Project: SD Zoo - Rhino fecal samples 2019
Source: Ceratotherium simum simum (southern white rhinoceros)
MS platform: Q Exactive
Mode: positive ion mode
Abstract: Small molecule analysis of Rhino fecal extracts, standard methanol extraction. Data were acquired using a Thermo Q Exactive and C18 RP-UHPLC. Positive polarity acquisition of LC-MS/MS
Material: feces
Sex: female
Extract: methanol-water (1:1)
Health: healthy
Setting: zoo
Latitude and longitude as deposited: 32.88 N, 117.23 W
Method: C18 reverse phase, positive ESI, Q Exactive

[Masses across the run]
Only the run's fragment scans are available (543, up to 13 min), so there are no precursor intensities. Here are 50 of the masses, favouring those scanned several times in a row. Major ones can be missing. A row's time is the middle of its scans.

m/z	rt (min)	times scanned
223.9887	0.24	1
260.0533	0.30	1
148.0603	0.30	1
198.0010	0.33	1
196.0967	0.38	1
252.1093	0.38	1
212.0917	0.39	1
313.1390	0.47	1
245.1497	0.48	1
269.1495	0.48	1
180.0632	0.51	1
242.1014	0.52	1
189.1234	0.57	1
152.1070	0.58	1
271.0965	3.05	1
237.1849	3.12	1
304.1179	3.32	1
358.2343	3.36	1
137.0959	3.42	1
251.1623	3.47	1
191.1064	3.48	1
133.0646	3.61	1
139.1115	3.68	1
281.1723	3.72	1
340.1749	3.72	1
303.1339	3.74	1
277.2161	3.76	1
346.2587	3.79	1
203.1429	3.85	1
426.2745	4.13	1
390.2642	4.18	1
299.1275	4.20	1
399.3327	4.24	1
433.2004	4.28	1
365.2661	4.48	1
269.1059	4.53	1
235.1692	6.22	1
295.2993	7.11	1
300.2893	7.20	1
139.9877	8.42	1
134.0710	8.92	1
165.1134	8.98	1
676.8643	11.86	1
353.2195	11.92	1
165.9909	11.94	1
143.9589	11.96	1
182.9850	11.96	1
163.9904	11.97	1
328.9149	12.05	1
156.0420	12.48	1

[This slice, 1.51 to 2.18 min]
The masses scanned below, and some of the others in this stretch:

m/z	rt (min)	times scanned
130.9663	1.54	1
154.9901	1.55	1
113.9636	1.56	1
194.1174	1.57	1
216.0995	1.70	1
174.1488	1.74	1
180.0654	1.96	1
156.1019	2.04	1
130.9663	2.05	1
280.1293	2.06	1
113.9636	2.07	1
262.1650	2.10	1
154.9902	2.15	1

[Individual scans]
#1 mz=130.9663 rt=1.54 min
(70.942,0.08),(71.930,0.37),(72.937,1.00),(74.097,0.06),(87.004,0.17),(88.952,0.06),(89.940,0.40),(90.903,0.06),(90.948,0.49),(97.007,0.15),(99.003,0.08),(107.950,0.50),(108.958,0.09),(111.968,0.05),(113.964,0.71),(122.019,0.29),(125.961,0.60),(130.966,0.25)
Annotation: Reads as inorganic or metal-containing ion.

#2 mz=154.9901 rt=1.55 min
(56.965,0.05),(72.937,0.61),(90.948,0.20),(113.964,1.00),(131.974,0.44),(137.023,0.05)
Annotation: Reads as inorganic or metal-containing ion.

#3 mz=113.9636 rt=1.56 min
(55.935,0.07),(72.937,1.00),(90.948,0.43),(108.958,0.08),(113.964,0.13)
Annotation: Reads as inorganic or metal-containing ion.

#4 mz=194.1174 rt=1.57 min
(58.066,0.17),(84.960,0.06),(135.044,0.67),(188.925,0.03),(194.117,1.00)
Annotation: Tentatively (4-carboxyphenyl)methyl-trimethylazanium, C[N+](C)(C)Cc1ccc(C(=O)O)cc1 (C11H16NO2, [M]+).
Candidates for C11H16NO2 [M]+, with the chance of each:
  57% (4-carboxyphenyl)methyl-trimethylazanium, C[N+](C)(C)Cc1ccc(C(=O)O)cc1
  6% (3-carboxyphenyl)methyl-trimethylazanium, C[N+](C)(C)Cc1cccc(C(=O)O)c1
  37% something else
Peak formulas, by exact mass:
  58.066 = C3H8N+
  135.044 = C8H7O2+ (C3H9N lost)
  194.117 = C11H16NO2+ precursor

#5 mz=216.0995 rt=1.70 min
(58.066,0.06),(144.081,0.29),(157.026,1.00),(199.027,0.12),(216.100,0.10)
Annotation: Tentative composition C11H15NNaO2+.
Candidates for C11H15NO2 [M+Na]+, with the chance of each:
  10% 2-phenyl-2-(trimethylazaniumyl)acetate, C[N+](C)(C)C(C(=O)[O-])c1ccccc1
  90% something else
Peak formulas, by exact mass:
  58.066 = C3H8N+
  144.081 = C10H10N+
  157.026 = C8H6NaO2+ (C3H9N lost)
  216.100 = C11H15NNaO2+ precursor

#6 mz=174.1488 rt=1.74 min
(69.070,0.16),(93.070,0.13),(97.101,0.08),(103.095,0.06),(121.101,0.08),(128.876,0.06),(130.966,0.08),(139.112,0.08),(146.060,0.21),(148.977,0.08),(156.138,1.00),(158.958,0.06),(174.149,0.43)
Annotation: Tentatively 9-aminononanoic acid, NCCCCCCCCC(=O)O (C9H19NO2, [M+H]+).
Candidates for C9H19NO2 [M+H]+, with the chance of each:
  65% 9-aminononanoic acid, NCCCCCCCCC(=O)O
  35% something else
Peak formulas, by exact mass:
  69.070 = C5H9+
  93.070 = C7H9+
  97.101 = C7H13+ (C2H7NO2 lost)
  121.101 = C9H13+ (2 H2O + NH3 lost)
  139.112 = C9H15O+ (H2O + NH3 lost)
  156.138 = C9H18NO+ (H2O lost)
  174.149 = C9H20NO2+ precursor

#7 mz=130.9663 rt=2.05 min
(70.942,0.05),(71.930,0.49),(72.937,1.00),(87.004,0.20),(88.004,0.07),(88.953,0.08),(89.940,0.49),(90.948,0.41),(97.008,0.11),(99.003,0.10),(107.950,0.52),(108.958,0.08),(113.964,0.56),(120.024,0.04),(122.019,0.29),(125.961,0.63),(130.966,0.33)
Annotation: Reads as inorganic or metal-containing ion.

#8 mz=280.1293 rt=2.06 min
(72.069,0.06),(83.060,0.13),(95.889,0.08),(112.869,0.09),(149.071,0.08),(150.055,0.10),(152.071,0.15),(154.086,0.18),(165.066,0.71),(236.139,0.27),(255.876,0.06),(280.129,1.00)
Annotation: Mass differences fit CO2 to 236.139. Tentative formulas, best first: C13H18N3O4+, score 0.59. The first would be C13H17N3O4 as [M+H]+. If C13H18N3O4+: assigned ions: 236.139 C12H18N3O2+, 165.066 C8H9N2O2+, 154.086 C8H12NO2+, 152.071 C8H10NO2+, 150.055 C8H8NO2+, 149.071 C8H9N2O+, 83.060 C4H7N2+.

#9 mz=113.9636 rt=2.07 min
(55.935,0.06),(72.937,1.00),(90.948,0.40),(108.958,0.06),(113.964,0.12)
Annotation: Reads as inorganic or metal-containing ion.

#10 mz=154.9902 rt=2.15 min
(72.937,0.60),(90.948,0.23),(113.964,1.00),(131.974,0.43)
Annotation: Reads as inorganic or metal-containing ion.

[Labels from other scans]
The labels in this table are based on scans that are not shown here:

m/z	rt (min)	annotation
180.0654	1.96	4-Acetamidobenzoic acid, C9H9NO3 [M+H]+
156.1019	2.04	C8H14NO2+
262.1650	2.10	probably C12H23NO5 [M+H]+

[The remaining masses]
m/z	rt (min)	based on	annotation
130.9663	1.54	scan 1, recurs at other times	probably an inorganic or metal-containing ion (perhaps background, or a peak's tail)
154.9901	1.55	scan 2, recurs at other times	probably an inorganic or metal-containing ion (perhaps background, or a peak's tail)
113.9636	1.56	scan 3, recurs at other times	probably an inorganic or metal-containing ion (perhaps background, or a peak's tail)
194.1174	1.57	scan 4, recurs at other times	tentatively (4-carboxyphenyl)methyl-trimethylazanium, C11H16NO2 [M]+, usually a lab contaminant (perhaps background, or a peak's tail)
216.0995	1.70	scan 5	tentatively C11H15NNaO2+
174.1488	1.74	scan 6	tentatively 9-aminononanoic acid, C9H19NO2 [M+H]+
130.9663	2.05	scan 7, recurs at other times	probably an inorganic or metal-containing ion (perhaps background, or a peak's tail)
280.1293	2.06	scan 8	unknown
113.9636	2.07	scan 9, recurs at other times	probably an inorganic or metal-containing ion (perhaps background, or a peak's tail)
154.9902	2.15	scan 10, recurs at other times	probably an inorganic or metal-containing ion (perhaps background, or a peak's tail)